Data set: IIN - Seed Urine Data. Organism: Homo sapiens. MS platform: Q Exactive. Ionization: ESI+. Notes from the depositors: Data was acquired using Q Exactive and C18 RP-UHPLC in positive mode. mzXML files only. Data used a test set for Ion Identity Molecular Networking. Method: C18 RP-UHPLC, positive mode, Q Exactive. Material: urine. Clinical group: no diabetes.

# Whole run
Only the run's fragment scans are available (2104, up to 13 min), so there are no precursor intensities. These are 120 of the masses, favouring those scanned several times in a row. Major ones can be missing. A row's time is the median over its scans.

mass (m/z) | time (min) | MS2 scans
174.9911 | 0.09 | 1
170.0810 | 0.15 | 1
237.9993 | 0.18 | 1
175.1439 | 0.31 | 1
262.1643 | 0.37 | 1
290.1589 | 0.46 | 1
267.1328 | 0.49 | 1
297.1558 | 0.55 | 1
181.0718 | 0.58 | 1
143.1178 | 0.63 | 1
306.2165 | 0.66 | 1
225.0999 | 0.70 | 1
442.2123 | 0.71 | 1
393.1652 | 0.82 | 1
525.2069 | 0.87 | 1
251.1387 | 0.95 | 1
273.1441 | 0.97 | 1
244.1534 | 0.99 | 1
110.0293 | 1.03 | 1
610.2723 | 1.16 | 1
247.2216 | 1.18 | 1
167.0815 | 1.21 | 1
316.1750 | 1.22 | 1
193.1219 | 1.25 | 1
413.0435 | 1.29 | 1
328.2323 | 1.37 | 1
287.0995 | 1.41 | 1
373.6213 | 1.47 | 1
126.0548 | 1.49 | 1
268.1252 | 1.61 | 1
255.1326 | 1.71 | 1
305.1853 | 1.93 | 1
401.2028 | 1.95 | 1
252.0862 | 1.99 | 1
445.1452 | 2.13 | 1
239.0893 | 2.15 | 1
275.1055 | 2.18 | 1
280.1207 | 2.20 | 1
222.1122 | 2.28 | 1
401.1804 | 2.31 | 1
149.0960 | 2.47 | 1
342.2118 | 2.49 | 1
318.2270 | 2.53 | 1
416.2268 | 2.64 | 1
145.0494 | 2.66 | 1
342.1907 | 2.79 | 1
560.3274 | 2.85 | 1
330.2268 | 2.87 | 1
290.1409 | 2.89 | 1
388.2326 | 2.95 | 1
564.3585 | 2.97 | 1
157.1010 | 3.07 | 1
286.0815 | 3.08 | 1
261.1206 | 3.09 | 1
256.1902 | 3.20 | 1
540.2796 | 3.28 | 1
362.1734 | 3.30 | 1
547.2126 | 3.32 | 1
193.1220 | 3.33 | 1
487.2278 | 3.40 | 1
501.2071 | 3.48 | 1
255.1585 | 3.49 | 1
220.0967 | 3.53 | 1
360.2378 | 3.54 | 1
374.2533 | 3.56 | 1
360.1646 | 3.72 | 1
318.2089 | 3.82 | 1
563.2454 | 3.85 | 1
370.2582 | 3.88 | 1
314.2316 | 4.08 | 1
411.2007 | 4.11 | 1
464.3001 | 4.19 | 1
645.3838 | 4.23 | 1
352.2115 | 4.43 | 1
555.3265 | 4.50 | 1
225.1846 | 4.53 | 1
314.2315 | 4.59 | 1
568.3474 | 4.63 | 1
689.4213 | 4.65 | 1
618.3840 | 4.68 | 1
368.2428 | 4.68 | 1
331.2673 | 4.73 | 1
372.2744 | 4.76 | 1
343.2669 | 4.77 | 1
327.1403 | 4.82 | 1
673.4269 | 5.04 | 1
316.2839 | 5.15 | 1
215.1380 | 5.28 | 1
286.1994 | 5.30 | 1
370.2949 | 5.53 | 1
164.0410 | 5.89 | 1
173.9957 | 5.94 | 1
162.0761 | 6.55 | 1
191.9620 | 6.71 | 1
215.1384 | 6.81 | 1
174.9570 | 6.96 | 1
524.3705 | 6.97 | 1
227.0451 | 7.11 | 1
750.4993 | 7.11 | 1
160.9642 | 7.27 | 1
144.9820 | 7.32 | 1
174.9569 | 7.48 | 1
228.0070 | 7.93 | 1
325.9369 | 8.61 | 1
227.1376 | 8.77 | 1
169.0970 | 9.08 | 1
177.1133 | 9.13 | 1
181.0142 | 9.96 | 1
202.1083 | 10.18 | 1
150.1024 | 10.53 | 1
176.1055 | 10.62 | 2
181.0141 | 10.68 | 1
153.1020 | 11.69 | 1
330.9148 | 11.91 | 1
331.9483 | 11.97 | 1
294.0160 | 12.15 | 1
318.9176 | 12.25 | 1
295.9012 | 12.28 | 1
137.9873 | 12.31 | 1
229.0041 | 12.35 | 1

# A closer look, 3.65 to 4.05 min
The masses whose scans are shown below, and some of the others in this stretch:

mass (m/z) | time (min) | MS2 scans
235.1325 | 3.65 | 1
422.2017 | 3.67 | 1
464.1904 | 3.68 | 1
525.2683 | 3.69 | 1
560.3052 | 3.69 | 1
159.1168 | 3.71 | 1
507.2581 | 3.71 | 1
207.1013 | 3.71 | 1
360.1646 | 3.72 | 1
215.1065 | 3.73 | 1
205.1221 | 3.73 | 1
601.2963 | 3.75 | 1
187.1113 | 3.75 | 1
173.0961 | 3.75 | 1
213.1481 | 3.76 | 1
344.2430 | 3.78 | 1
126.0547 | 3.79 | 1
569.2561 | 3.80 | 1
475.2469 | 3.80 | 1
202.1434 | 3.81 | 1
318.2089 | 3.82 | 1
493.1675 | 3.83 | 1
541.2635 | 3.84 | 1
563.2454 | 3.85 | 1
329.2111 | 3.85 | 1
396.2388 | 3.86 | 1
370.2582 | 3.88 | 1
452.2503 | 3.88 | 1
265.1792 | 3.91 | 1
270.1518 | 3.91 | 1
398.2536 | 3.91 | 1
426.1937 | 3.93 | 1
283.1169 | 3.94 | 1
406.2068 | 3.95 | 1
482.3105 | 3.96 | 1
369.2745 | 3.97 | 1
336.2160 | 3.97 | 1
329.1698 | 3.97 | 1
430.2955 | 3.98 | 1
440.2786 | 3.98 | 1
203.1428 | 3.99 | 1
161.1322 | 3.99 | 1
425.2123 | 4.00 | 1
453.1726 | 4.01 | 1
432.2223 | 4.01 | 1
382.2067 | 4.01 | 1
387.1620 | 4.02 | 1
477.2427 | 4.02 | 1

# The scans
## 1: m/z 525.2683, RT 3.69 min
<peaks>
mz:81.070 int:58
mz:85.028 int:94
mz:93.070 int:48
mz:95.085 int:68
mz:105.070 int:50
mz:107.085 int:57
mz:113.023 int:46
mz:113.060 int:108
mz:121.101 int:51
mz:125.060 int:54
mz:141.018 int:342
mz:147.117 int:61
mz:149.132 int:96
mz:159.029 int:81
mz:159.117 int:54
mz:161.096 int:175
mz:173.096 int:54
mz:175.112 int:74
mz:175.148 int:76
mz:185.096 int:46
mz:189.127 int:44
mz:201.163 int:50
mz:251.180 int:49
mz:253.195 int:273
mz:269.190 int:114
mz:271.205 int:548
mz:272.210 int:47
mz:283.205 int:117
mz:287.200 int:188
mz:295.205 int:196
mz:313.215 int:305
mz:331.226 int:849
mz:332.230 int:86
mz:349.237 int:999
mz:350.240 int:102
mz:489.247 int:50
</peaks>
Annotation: Tentatively CC12CC(=O)C3C(CCC4CC(O)CCC43C)C1CCC2C(=O)COC1OC(C(=O)O)C(O)C(O)C1O or a related isomer (C27H40O10, [M+H]+). Class: Steroids and steroid derivatives.
Peak formulas, by exact mass: 81.070 C6H9+ | 85.028 C4H5O2+ | 93.070 C7H9+ | 95.085 C7H11+ | 105.070 C8H9+ | 107.085 C8H11+ | 113.023 C5H5O3+ | 113.060 C6H9O2+ | 121.101 C9H13+ | 125.060 C7H9O2+ | 141.018 C6H5O4+ | 147.117 C11H15+ | 149.132 C11H17+ | 159.029 C6H7O5+ | 159.117 C12H15+ | 161.096 C11H13O+ | 173.096 C12H13O+ | 175.112 C12H15O+ | 175.148 C13H19+ | 185.096 C13H13O+ | 189.127 C13H17O+ | 201.163 C15H21+ | 251.180 C19H23+ | 253.195 C19H25+ | 269.190 C19H25O+ | 271.205 C19H27O+ | 283.205 C20H27O+ | 287.200 C19H27O2+ | 295.205 C21H27O+ | 313.215 C21H29O2+ | 331.226 C21H31O3+ (C6H10O7 lost) | 349.237 C21H33O4+ (C6H8O6 lost) | 489.247 C27H37O8+ (2 H2O lost)
Structure candidates for C27H40O10 [M+H]+, most likely first: CC12CC(=O)C3C(CCC4CC(O)CCC43C)C1CCC2C(=O)COC1OC(C(=O)O)C(O)C(O)C1O 0.28 | other 0.72

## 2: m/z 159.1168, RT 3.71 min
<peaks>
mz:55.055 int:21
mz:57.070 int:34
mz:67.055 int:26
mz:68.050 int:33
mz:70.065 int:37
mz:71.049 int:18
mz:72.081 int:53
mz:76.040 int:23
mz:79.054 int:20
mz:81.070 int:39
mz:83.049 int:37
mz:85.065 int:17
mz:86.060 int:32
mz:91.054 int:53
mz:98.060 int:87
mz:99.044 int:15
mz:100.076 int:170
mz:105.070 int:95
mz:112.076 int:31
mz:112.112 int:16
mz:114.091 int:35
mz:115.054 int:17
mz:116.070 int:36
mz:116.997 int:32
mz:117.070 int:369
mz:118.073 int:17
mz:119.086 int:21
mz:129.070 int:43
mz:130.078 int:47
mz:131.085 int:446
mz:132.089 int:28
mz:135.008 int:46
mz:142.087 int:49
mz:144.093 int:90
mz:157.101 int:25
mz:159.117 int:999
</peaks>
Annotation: Composition C12H15+; not identified further.
Peak formulas, by exact mass: 55.055 C4H7+ (C8H8 lost) | 57.070 C4H9+ (C8H6 lost) | 67.055 C5H7+ (C7H8 lost) | 79.054 C6H7+ (C6H8 lost) | 81.070 C6H9+ (C6H6 lost) | 91.054 C7H7+ (C5H8 lost) | 105.070 C8H9+ (C4H6 lost) | 117.070 C9H9+ (C3H6 lost) | 119.086 C9H11+ (C3H4 lost) | 129.070 C10H9+ (C2H6 lost) | 130.078 C10H10+• | 131.085 C10H11+ (C2H4 lost) | 144.093 C11H12+• | 159.117 C12H15+ (precursor)

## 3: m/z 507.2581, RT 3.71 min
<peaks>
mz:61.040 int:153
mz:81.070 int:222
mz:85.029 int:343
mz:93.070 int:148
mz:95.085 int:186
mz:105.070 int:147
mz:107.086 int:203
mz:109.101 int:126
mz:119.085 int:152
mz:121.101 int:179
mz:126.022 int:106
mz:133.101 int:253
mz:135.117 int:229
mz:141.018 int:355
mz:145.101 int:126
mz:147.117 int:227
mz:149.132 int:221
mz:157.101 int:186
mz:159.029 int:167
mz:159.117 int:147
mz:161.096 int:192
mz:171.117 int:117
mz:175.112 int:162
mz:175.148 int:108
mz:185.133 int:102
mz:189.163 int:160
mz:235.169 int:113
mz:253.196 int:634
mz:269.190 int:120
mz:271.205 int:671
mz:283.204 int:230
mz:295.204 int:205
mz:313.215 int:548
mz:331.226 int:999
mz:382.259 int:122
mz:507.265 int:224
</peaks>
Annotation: Appears at about the same time as scan 1, and the two masses fit one molecule, C27H40O10, as [M+H]+ there and [M+H-H2O]+ here. So this ion is probably C27H39O9+.
Peak formulas, by exact mass: 81.070 C6H9+ | 85.029 C4H5O2+ | 93.070 C7H9+ | 95.085 C7H11+ | 105.070 C8H9+ | 107.086 C8H11+ | 109.101 C8H13+ | 119.085 C9H11+ | 121.101 C9H13+ | 133.101 C10H13+ | 135.117 C10H15+ | 141.018 C6H5O4+ | 145.101 C11H13+ | 147.117 C11H15+ | 149.132 C11H17+ | 157.101 C12H13+ | 159.029 C6H7O5+ | 159.117 C12H15+ | 161.096 C11H13O+ | 171.117 C13H15+ | 175.112 C12H15O+ | 175.148 C13H19+ | 185.133 C14H17+ | 189.163 C14H21+ | 235.169 C15H23O2+ | 253.196 C19H25+ | 269.190 C19H25O+ | 271.205 C19H27O+ | 283.204 C20H27O+ | 313.215 C21H29O2+ (C6H10O7 lost) | 331.226 C21H31O3+ (C6H8O6 lost)

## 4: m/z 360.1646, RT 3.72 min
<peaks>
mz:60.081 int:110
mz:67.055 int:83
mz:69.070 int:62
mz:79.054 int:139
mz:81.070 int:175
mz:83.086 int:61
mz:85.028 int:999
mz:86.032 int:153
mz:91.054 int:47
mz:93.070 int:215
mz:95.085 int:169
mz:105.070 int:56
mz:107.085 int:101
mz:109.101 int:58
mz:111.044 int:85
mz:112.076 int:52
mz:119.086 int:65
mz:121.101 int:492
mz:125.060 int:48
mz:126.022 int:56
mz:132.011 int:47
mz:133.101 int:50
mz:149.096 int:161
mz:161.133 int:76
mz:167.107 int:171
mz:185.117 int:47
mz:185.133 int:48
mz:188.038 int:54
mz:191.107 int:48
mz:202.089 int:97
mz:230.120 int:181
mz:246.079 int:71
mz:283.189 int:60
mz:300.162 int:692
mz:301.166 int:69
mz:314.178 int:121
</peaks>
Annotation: C16H26NO8+; most likely C16H22O8 as [M+NH4]+. No structure assigned. This scan alone may not settle the call.
Peak formulas, by exact mass: 67.055 C5H7+ | 69.070 C5H9+ | 79.054 C6H7+ | 81.070 C6H9+ | 83.086 C6H11+ | 85.028 C4H5O2+ | 91.054 C7H7+ | 93.070 C7H9+ | 95.085 C7H11+ | 105.070 C8H9+ | 107.085 C8H11+ | 109.101 C8H13+ | 111.044 C6H7O2+ | 119.086 C9H11+ | 121.101 C9H13+ | 125.060 C7H9O2+ | 133.101 C10H13+ | 149.096 C10H13O+ | 161.133 C12H17+ (C4H9NO8 lost) | 167.107 C10H15O2+ (C6H11NO6 lost) | 185.117 C10H17O3+ (C6H9NO5 lost) | 185.133 C14H17+ | 191.107 C12H15O2+ (C4H11NO6 lost)

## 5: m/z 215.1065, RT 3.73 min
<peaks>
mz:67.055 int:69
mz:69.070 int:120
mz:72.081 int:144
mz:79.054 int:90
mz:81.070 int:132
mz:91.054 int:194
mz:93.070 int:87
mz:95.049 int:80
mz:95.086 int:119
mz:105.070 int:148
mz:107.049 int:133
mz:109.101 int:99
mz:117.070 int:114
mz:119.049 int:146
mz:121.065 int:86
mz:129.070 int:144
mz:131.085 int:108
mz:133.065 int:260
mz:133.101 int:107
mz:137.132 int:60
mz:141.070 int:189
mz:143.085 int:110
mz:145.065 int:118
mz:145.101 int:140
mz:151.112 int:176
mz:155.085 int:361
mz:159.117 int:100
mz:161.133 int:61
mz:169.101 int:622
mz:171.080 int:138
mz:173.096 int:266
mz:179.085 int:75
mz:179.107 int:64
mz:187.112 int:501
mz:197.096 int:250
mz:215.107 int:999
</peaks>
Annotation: Composition C14H15O2+; not identified further.
Peak formulas, by exact mass: 67.055 C5H7+ (C9H8O2 lost) | 69.070 C5H9+ (C9H6O2 lost) | 79.054 C6H7+ (C8H8O2 lost) | 81.070 C6H9+ (C8H6O2 lost) | 91.054 C7H7+ (C7H8O2 lost) | 93.070 C7H9+ (C7H6O2 lost) | 95.049 C6H7O+ (C8H8O lost) | 95.086 C7H11+ (C7H4O2 lost) | 105.070 C8H9+ (C6H6O2 lost) | 107.049 C7H7O+ (C7H8O lost) | 117.070 C9H9+ (C5H6O2 lost) | 119.049 C8H7O+ (C6H8O lost) | 121.065 C8H9O+ (C6H6O lost) | 129.070 C10H9+ (C4H6O2 lost) | 131.085 C10H11+ (C4H4O2 lost) | 133.065 C9H9O+ (C5H6O lost) | 133.101 C10H13+ (C4H2O2 lost) | 141.070 C11H9+ (C3H6O2 lost) | 143.085 C11H11+ (C3H4O2 lost) | 145.065 C10H9O+ (C4H6O lost) | 145.101 C11H13+ (C3H2O2 lost) | 155.085 C12H11+ (C2H4O2 lost) | 159.117 C12H15+ (C2O2 lost) | 169.101 C13H13+ (CH2O2 lost) | 171.080 C12H11O+ (C2H4O lost) | 173.096 C12H13O+ (C2H2O lost) | 179.085 C14H11+ (2 H2O lost) | 187.112 C13H15O+ (CO lost) | 197.096 C14H13O+ (H2O lost) | 215.107 C14H15O2+ (precursor)

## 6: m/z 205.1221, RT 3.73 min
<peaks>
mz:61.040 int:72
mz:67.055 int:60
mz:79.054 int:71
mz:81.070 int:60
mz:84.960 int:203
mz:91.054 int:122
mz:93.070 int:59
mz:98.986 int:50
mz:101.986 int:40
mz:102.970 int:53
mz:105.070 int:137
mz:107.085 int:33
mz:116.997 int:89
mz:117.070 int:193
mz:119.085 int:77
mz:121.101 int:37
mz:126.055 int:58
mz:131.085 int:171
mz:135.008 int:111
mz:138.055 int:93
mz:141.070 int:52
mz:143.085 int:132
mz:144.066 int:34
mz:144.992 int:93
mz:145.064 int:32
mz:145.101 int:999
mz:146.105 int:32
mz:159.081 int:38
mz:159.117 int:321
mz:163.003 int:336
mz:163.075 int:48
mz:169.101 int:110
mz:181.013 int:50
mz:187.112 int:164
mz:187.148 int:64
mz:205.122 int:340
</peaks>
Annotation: Composition C13H17O2+; not identified further. May be an in-source fragment.
Peak formulas, by exact mass: 67.055 C5H7+ (C8H10O2 lost) | 79.054 C6H7+ (C7H10O2 lost) | 81.070 C6H9+ (C7H8O2 lost) | 91.054 C7H7+ (C6H10O2 lost) | 93.070 C7H9+ (C6H8O2 lost) | 105.070 C8H9+ (C5H8O2 lost) | 117.070 C9H9+ (C4H8O2 lost) | 119.085 C9H11+ (C4H6O2 lost) | 131.085 C10H11+ (C3H6O2 lost) | 141.070 C11H9+ | 143.085 C11H11+ (C2H6O2 lost) | 145.101 C11H13+ (C2H4O2 lost) | 159.117 C12H15+ (CH2O2 lost) | 163.075 C10H11O2+ (C3H6 lost) | 169.101 C13H13+ (2 H2O lost) | 187.112 C13H15O+ (H2O lost) | 205.122 C13H17O2+ (precursor)

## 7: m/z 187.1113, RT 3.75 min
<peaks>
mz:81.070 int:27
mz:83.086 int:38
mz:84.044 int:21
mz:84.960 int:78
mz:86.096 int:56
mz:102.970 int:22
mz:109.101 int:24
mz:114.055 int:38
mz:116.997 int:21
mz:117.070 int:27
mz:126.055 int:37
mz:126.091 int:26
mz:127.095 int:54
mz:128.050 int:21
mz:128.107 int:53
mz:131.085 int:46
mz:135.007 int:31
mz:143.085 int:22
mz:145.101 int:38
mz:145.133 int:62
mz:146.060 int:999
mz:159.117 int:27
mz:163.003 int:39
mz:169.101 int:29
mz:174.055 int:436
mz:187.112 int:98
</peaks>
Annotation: Composition C13H15O+; not identified further. This ion alone may not settle the call. Some main peaks are unassigned, so the spectrum may be mixed.

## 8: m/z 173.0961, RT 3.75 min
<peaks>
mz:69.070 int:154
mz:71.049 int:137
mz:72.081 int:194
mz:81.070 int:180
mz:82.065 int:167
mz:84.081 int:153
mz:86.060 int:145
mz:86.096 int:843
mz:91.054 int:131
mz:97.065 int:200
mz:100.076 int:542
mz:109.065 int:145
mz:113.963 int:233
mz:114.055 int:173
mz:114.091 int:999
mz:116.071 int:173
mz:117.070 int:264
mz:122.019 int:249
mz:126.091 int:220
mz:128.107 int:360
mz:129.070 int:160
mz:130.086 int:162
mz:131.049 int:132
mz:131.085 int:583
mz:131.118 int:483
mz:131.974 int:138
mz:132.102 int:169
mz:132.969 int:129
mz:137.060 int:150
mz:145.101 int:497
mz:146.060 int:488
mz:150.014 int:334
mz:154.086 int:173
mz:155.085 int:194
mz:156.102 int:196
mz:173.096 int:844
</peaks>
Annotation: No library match. Formula: undetermined. Precursor loses H2O to 155.085, CO to 145.101, C2H2O to 131.085, C3H6 to 131.049. Fragments with one fitting formula: 155.085 C12H11+, 145.101 C11H13+, 131.085 C10H11+, 129.070 C10H9+, 117.070 C9H9+, 91.054 C7H7+, 81.070 C6H9+.

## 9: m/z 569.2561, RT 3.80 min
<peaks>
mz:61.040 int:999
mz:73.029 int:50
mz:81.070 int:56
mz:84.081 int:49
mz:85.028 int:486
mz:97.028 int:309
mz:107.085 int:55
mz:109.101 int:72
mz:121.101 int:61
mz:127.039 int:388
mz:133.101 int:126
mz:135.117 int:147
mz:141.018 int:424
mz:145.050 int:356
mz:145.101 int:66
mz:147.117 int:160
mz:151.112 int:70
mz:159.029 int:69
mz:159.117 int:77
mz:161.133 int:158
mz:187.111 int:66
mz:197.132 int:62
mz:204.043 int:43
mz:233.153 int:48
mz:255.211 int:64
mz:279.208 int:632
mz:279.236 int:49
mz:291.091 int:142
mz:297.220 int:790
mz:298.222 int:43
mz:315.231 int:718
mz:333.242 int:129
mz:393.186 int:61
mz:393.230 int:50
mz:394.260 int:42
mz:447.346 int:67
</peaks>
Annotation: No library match. Formula: undetermined. Fragments with one fitting formula: 161.133 C12H17+, 159.117 C12H15+, 159.029 C6H7O5+, 151.112 C10H15O+, 147.117 C11H15+, 145.101 C11H13+, 145.050 C6H9O4+, 135.117 C10H15+, 133.101 C10H13+, 127.039 C6H7O3+, 121.101 C9H13+, 109.101 C8H13+, 107.085 C8H11+, 97.028 C5H5O2+, 85.028 C4H5O2+, 81.070 C6H9+, 73.029 C3H5O2+.

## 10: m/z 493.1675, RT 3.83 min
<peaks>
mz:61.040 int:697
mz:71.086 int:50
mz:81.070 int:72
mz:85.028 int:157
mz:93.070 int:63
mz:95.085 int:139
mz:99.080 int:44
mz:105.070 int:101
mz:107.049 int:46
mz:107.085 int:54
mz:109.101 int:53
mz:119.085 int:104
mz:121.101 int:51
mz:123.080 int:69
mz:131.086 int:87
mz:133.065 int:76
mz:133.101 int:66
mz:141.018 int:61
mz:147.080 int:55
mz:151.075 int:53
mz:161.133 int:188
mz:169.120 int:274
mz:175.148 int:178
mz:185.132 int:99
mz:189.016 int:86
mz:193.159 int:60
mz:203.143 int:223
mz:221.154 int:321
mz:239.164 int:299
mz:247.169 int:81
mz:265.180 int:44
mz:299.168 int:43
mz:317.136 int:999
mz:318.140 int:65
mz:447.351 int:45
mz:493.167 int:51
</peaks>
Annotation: C22H30NaO11+; most likely C22H30O11 as [M+Na]+. No structure assigned.
Peak formulas, by exact mass: 71.086 C5H11+ | 81.070 C6H9+ | 85.028 C4H5O2+ | 93.070 C7H9+ | 95.085 C7H11+ | 99.080 C6H11O+ | 105.070 C8H9+ | 107.049 C7H7O+ | 107.085 C8H11+ | 109.101 C8H13+ | 119.085 C9H11+ | 121.101 C9H13+ | 123.080 C8H11O+ | 131.086 C10H11+ | 133.065 C9H9O+ | 133.101 C10H13+ | 141.018 C6H5O4+ | 147.080 C10H11O+ | 151.075 C9H11O2+ | 161.133 C12H17+ | 169.120 C8H18NaO2+ | 175.148 C13H19+ | 185.132 C14H17+ | 189.016 C8H6NaO4+ | 193.159 C13H21O+ | 203.143 C14H19O+ | 221.154 C14H21O2+ | 239.164 C14H23O3+ | 247.169 C16H23O2+ | 265.180 C16H25O3+ | 317.136 C16H22NaO5+ (C6H8O6 lost) | 493.167 C22H30NaO11+ (precursor)
Structure candidates for C22H30O11 [M+Na]+, most likely first: CCC(CCC(C)O)COC(=O)c1ccccc1C(=O)OC1OC(C(=O)O)C(O)C(O)C1O (in silico) 0.11 | other 0.89

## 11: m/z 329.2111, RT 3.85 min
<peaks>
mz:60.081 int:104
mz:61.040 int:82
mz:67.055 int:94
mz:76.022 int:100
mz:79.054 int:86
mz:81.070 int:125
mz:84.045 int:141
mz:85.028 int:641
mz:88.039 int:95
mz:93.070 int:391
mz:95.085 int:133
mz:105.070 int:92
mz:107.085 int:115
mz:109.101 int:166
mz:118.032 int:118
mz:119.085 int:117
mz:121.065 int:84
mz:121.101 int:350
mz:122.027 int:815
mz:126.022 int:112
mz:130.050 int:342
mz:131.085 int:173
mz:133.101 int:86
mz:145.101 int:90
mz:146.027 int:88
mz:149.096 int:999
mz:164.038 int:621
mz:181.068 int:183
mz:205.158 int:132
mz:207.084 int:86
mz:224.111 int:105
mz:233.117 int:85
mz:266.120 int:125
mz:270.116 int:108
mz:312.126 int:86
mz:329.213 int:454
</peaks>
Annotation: Composition C21H29O3+; not identified further. This ion alone may not settle the call.
Peak formulas, by exact mass: 67.055 C5H7+ | 79.054 C6H7+ | 81.070 C6H9+ | 85.028 C4H5O2+ | 93.070 C7H9+ | 95.085 C7H11+ | 105.070 C8H9+ | 107.085 C8H11+ | 109.101 C8H13+ | 119.085 C9H11+ | 121.065 C8H9O+ | 121.101 C9H13+ | 131.085 C10H11+ (C11H18O3 lost) | 133.101 C10H13+ (C11H16O3 lost) | 145.101 C11H13+ (C10H16O3 lost) | 149.096 C10H13O+ (C11H16O2 lost) | 205.158 C14H21O+ (C7H8O2 lost) | 233.117 C14H17O3+ (C7H12 lost) | 329.213 C21H29O3+ (precursor)

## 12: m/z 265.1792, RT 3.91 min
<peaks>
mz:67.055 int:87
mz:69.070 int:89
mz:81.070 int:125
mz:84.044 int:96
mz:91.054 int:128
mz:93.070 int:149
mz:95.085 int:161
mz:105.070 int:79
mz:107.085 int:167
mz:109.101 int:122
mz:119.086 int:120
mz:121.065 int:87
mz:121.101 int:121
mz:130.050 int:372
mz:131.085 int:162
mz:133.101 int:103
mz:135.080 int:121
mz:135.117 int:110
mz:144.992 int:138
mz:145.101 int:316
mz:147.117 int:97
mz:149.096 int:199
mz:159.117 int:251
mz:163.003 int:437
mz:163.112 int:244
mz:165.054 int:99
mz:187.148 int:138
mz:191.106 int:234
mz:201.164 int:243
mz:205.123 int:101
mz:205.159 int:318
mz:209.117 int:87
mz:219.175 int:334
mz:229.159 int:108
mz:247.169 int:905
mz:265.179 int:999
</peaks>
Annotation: Composition C16H25O3+; not identified further.
Peak formulas, by exact mass: 67.055 C5H7+ (C11H18O3 lost) | 69.070 C5H9+ (C11H16O3 lost) | 81.070 C6H9+ (C10H16O3 lost) | 91.054 C7H7+ (C9H18O3 lost) | 93.070 C7H9+ (C9H16O3 lost) | 95.085 C7H11+ (C9H14O3 lost) | 105.070 C8H9+ (C8H16O3 lost) | 107.085 C8H11+ (C8H14O3 lost) | 109.101 C8H13+ (C8H12O3 lost) | 119.086 C9H11+ (C7H14O3 lost) | 121.065 C8H9O+ (C8H16O2 lost) | 121.101 C9H13+ (C7H12O3 lost) | 131.085 C10H11+ (C6H14O3 lost) | 133.101 C10H13+ (C6H12O3 lost) | 135.080 C9H11O+ (C7H14O2 lost) | 135.117 C10H15+ (C6H10O3 lost) | 145.101 C11H13+ (C5H12O3 lost) | 147.117 C11H15+ (C5H10O3 lost) | 149.096 C10H13O+ (C6H12O2 lost) | 159.117 C12H15+ (C4H10O3 lost) | 163.112 C11H15O+ (C5H10O2 lost) | 165.054 C9H9O3+ (C7H16 lost) | 187.148 C14H19+ (C2H6O3 lost) | 191.106 C12H15O2+ (C4H10O lost) | 201.164 C15H21+ (CH2O2 + H2O lost) | 205.123 C13H17O2+ (C3H8O lost) | 205.159 C14H21O+ (C2H4O2 lost) | 209.117 C12H17O3+ (C4H8 lost) | 219.175 C15H23O+ (CH2O2 lost) | 229.159 C16H21O+ (2 H2O lost) | 247.169 C16H23O2+ (H2O lost) | 265.179 C16H25O3+ (precursor)

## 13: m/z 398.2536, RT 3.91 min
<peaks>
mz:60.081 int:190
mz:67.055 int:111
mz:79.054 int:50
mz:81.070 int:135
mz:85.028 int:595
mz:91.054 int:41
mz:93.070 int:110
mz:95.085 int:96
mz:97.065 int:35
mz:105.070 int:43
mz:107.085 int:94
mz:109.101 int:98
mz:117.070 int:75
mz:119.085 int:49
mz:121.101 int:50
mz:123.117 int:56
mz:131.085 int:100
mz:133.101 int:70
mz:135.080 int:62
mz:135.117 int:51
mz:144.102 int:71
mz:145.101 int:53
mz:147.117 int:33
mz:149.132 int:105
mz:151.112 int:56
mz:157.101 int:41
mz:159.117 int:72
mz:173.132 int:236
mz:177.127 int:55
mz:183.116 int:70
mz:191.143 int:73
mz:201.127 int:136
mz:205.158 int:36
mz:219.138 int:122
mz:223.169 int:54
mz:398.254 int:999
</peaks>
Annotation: [M+H]+ of CAR 14:3;O2, C21H35NO6 (rule-based lipid annotation). The places of the oxygens and of any double bond are not determined.
Peak formulas, by exact mass: 60.081 C3H10N+ | 67.055 C5H7+ | 79.054 C6H7+ | 81.070 C6H9+ | 85.028 C4H5O2+ | 91.054 C7H7+ | 93.070 C7H9+ | 95.085 C7H11+ | 97.065 C6H9O+ | 105.070 C8H9+ | 107.085 C8H11+ | 109.101 C8H13+ | 117.070 C9H9+ | 119.085 C9H11+ | 121.101 C9H13+ | 123.117 C9H15+ | 131.085 C10H11+ | 133.101 C10H13+ | 135.080 C9H11O+ | 135.117 C10H15+ | 144.102 C7H14NO2+ | 145.101 C11H13+ | 147.117 C11H15+ | 149.132 C11H17+ | 151.112 C10H15O+ | 157.101 C12H13+ | 159.117 C12H15+ | 173.132 C13H17+ | 177.127 C12H17O+ | 183.116 C14H15+ | 191.143 C13H19O+ | 201.127 C14H17O+ | 205.158 C14H21O+ (C7H15NO5 lost) | 219.138 C14H19O2+ (C7H17NO4 lost) | 223.169 C14H23O2+ (C7H13NO4 lost) | 398.254 C21H36NO6+ (precursor)

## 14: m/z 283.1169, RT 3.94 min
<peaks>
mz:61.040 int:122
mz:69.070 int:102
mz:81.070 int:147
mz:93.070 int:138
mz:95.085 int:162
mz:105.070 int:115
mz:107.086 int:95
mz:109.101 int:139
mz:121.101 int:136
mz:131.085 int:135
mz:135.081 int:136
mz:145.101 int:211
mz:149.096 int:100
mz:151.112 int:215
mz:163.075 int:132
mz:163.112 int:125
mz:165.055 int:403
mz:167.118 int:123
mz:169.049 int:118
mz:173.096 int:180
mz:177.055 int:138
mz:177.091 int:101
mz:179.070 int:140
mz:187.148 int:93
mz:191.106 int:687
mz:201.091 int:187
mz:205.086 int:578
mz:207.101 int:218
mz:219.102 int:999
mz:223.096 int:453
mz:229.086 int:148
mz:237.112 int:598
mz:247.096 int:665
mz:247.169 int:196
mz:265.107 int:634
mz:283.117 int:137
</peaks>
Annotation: C14H19O6+; most likely C14H18O6 as [M+H]+. No structure assigned.
Peak formulas, by exact mass: 69.070 C5H9+ | 81.070 C6H9+ | 93.070 C7H9+ (C7H10O6 lost) | 95.085 C7H11+ (C7H8O6 lost) | 105.070 C8H9+ (C6H10O6 lost) | 107.086 C8H11+ (C6H8O6 lost) | 109.101 C8H13+ (C6H6O6 lost) | 121.101 C9H13+ (C5H6O6 lost) | 131.085 C10H11+ (C4H8O6 lost) | 135.081 C9H11O+ (C5H8O5 lost) | 145.101 C11H13+ (C3H6O6 lost) | 149.096 C10H13O+ (C4H6O5 lost) | 151.112 C10H15O+ (C4H4O5 lost) | 163.075 C10H11O2+ (C4H8O4 lost) | 163.112 C11H15O+ (C3H4O5 lost) | 165.055 C9H9O3+ (C5H10O3 lost) | 169.049 C8H9O4+ (C6H10O2 lost) | 173.096 C12H13O+ (C2H6O5 lost) | 177.055 C10H9O3+ (C4H10O3 lost) | 177.091 C11H13O2+ (C3H6O4 lost) | 179.070 C10H11O3+ (C4H8O3 lost) | 191.106 C12H15O2+ (C2H4O4 lost) | 201.091 C13H13O2+ | 205.086 C12H13O3+ (C2H6O3 lost) | 207.101 C12H15O3+ (C2H4O3 lost) | 219.102 C13H15O3+ (CH2O2 + H2O lost) | 223.096 C12H15O4+ (C2H4O2 lost) | 229.086 C14H13O3+ (3 H2O lost) | 237.112 C13H17O4+ (CH2O2 lost) | 247.096 C14H15O4+ (2 H2O lost) | 265.107 C14H17O5+ (H2O lost) | 283.117 C14H19O6+ (precursor)

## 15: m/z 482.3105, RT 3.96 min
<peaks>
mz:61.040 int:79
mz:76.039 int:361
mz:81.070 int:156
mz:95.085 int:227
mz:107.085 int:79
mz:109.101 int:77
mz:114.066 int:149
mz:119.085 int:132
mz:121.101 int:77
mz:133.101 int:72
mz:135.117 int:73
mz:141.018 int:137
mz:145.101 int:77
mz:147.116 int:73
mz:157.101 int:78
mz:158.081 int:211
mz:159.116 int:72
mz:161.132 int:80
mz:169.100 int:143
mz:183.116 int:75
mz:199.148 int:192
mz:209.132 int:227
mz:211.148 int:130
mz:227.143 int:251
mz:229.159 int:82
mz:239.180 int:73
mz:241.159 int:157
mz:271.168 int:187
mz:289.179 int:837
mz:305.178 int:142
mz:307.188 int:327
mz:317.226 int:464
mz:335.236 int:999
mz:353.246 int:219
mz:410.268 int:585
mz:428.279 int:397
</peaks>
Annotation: C26H44NO7+; most likely C26H43NO7 as [M+H]+. No structure assigned. Class: Steroids and steroid derivatives.
Peak formulas, by exact mass: 76.039 C2H6NO2+ | 81.070 C6H9+ | 95.085 C7H11+ | 107.085 C8H11+ | 109.101 C8H13+ | 119.085 C9H11+ | 121.101 C9H13+ | 133.101 C10H13+ | 135.117 C10H15+ | 141.018 C6H5O4+ | 145.101 C11H13+ | 147.116 C11H15+ | 157.101 C12H13+ | 158.081 C7H12NO3+ | 159.116 C12H15+ | 161.132 C12H17+ | 169.100 C13H13+ | 183.116 C14H15+ | 199.148 C15H19+ | 209.132 C16H17+ | 211.148 C16H19+ | 227.143 C16H19O+ | 229.159 C16H21O+ | 239.180 C18H23+ | 241.159 C17H21O+ | 289.179 C18H25O3+ (C8H19NO4 lost) | 317.226 C24H29+ | 335.236 C24H31O+ | 353.246 C24H33O2+ | 410.268 C26H36NO3+ | 428.279 C26H38NO4+ (3 H2O lost)

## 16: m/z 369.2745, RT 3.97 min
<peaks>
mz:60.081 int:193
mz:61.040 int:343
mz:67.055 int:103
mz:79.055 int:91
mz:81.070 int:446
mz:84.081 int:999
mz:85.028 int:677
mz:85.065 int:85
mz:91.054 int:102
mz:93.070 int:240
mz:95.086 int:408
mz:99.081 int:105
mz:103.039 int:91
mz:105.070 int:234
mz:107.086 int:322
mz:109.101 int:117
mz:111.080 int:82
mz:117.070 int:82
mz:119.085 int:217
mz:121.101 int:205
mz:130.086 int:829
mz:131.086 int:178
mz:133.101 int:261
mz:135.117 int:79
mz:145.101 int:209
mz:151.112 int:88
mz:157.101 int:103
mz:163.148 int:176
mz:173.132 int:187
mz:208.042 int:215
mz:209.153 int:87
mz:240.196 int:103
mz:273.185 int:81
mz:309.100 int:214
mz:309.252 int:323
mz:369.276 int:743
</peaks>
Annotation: Composition C20H37N2O4+; not identified further.
Peak formulas, by exact mass: 60.081 C3H10N+ | 67.055 C5H7+ | 79.055 C6H7+ | 81.070 C6H9+ | 84.081 C5H10N+ | 85.028 C4H5O2+ | 85.065 C5H9O+ | 91.054 C7H7+ | 93.070 C7H9+ | 95.086 C7H11+ | 99.081 C6H11O+ | 103.039 C4H7O3+ | 105.070 C8H9+ | 107.086 C8H11+ | 109.101 C8H13+ | 111.080 C7H11O+ | 117.070 C9H9+ | 119.085 C9H11+ | 121.101 C9H13+ | 130.086 C6H12NO2+ | 131.086 C10H11+ | 133.101 C10H13+ | 135.117 C10H15+ | 145.101 C11H13+ | 151.112 C10H15O+ | 157.101 C12H13+ | 163.148 C12H19+ | 173.132 C13H17+ | 209.153 C13H21O2+ (C7H16N2O2 lost) | 240.196 C14H26NO2+ (C6H11NO2 lost) | 273.185 C18H25O2+ | 309.252 C18H33N2O2+ (C2H4O2 lost) | 369.276 C20H37N2O4+ (precursor)

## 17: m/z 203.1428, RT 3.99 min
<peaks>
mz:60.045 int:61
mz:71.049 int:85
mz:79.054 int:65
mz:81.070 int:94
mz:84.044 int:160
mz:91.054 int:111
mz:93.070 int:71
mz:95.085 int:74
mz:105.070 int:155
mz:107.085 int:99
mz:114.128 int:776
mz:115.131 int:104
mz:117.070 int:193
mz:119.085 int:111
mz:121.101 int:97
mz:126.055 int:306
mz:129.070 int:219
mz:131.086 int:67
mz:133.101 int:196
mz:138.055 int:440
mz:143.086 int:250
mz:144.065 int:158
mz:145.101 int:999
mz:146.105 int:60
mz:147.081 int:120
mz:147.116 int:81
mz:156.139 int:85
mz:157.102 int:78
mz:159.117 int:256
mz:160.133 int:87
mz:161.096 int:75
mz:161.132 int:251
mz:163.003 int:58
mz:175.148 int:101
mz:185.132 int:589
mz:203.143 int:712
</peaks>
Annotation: Composition C14H19O+; not identified further.
Peak formulas, by exact mass: 71.049 C4H7O+ (C10H12 lost) | 79.054 C6H7+ (C8H12O lost) | 81.070 C6H9+ (C8H10O lost) | 91.054 C7H7+ (C7H12O lost) | 93.070 C7H9+ (C7H10O lost) | 95.085 C7H11+ (C7H8O lost) | 105.070 C8H9+ (C6H10O lost) | 107.085 C8H11+ (C6H8O lost) | 117.070 C9H9+ (C5H10O lost) | 119.085 C9H11+ (C5H8O lost) | 121.101 C9H13+ (C5H6O lost) | 129.070 C10H9+ (C4H10O lost) | 131.086 C10H11+ (C4H8O lost) | 133.101 C10H13+ (C4H6O lost) | 143.086 C11H11+ (C3H8O lost) | 145.101 C11H13+ (C3H6O lost) | 147.081 C10H11O+ (C4H8 lost) | 147.116 C11H15+ (C3H4O lost) | 157.102 C12H13+ (C2H6O lost) | 159.117 C12H15+ (C2H4O lost) | 161.096 C11H13O+ (C3H6 lost) | 161.132 C12H17+ (C2H2O lost) | 175.148 C13H19+ (CO lost) | 185.132 C14H17+ (H2O lost) | 203.143 C14H19O+ (precursor)

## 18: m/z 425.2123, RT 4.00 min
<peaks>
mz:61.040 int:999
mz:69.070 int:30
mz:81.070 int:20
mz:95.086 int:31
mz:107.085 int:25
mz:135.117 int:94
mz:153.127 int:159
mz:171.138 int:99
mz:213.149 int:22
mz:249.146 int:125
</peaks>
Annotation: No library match. Formula: undetermined. Fragments with one fitting formula: 171.138 C10H19O2+, 153.127 C10H17O+, 135.117 C10H15+.

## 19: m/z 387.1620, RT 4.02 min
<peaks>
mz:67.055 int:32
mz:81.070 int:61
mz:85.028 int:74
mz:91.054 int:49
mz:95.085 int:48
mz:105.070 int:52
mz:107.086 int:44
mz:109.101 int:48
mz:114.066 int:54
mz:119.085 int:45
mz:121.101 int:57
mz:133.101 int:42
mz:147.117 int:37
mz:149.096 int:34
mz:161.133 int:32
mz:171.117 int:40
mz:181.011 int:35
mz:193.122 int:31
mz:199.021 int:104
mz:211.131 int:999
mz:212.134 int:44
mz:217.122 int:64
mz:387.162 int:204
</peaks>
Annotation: C16H28NaO9+; most likely C16H28O9 as [M+Na]+. No structure assigned.
Peak formulas, by exact mass: 81.070 C6H9+ | 85.028 C4H5O2+ | 91.054 C7H7+ | 95.085 C7H11+ | 105.070 C8H9+ | 107.086 C8H11+ | 109.101 C8H13+ | 119.085 C9H11+ | 121.101 C9H13+ | 133.101 C10H13+ | 199.021 C6H8NaO6+ (C10H20O3 lost) | 211.131 C10H20NaO3+ (C6H8O6 lost) | 217.122 C14H17O2+ | 387.162 C16H28NaO9+ (precursor)

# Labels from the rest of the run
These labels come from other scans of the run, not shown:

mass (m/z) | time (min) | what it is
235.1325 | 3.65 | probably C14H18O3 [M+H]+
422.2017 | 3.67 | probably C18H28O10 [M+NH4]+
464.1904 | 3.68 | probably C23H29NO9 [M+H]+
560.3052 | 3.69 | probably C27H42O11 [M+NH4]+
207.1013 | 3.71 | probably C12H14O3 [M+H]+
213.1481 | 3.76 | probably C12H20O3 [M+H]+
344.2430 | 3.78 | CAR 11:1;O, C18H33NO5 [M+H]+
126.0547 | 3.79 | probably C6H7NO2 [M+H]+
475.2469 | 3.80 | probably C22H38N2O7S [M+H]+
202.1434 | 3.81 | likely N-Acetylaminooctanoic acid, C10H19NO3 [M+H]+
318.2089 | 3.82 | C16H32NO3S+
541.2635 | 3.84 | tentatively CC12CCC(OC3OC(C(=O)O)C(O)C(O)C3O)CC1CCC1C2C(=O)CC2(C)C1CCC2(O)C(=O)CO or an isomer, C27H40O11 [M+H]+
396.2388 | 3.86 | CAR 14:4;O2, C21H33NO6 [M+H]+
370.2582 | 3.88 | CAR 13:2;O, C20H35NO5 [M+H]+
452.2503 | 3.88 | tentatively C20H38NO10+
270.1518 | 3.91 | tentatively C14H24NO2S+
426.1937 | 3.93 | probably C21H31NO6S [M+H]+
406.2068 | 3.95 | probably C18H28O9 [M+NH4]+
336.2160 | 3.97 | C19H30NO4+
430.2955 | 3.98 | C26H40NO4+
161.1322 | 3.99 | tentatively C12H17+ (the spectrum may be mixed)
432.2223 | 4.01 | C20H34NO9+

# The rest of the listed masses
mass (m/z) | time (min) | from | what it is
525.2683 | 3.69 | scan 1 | tentatively CC12CC(=O)C3C(CCC4CC(O)CCC43C)C1CCC2C(=O)COC1OC(C(=O)O)C(O)C(O)C1O or an isomer, C27H40O10 [M+H]+
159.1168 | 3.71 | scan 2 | C12H15+
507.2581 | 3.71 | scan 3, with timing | probably [M+H-H2O]+ of the molecule that gives 525.2683 (C27H40O10)
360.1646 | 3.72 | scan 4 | probably C16H22O8 [M+NH4]+
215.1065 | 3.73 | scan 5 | C14H15O2+
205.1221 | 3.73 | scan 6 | C13H17O2+
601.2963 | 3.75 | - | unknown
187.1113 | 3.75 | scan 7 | probably C13H15O+ (the spectrum may be mixed)
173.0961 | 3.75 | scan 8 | unknown
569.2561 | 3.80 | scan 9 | unknown
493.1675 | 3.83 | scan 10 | probably C22H30O11 [M+Na]+
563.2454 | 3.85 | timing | probably [M+Na]+ of the molecule that gives 541.2635 (C27H40O11)
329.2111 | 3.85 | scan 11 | probably C21H29O3+
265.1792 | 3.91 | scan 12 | C16H25O3+
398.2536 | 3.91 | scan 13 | CAR 14:3;O2, C21H35NO6 [M+H]+
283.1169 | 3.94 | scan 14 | probably C14H18O6 [M+H]+
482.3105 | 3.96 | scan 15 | probably C26H43NO7 [M+H]+
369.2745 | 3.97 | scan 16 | C20H37N2O4+
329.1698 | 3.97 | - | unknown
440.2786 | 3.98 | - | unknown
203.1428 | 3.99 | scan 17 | C14H19O+
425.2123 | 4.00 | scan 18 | unknown
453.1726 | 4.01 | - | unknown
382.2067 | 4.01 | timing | probably [M+NH4]+ of the molecule that gives 387.1620 (C16H28O9)
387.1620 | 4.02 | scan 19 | probably C16H28O9 [M+Na]+
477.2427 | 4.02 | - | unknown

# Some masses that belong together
- At 3.69 min, 2 masses probably come from one molecule, tentatively CC12CC(=O)C3C(CCC4CC(O)CCC43C)C1CCC2C(=O)COC1OC(C(=O)O)C(O)C(O)C1O or an isomer (C27H40O10): 525.2683 [M+H]+ and 507.2581 [M+H-H2O]+.
- At 3.84 min, 2 masses probably come from one molecule, tentatively CC12CCC(OC3OC(C(=O)O)C(O)C(O)C3O)CC1CCC1C2C(=O)CC2(C)C1CCC2(O)C(=O)CO or an isomer (C27H40O11): 541.2635 [M+H]+ and 563.2454 [M+Na]+.
- At 4.02 min, 2 masses probably come from one molecule, C16H28O9: 387.1620 [M+Na]+ and 382.2067 [M+NH4]+.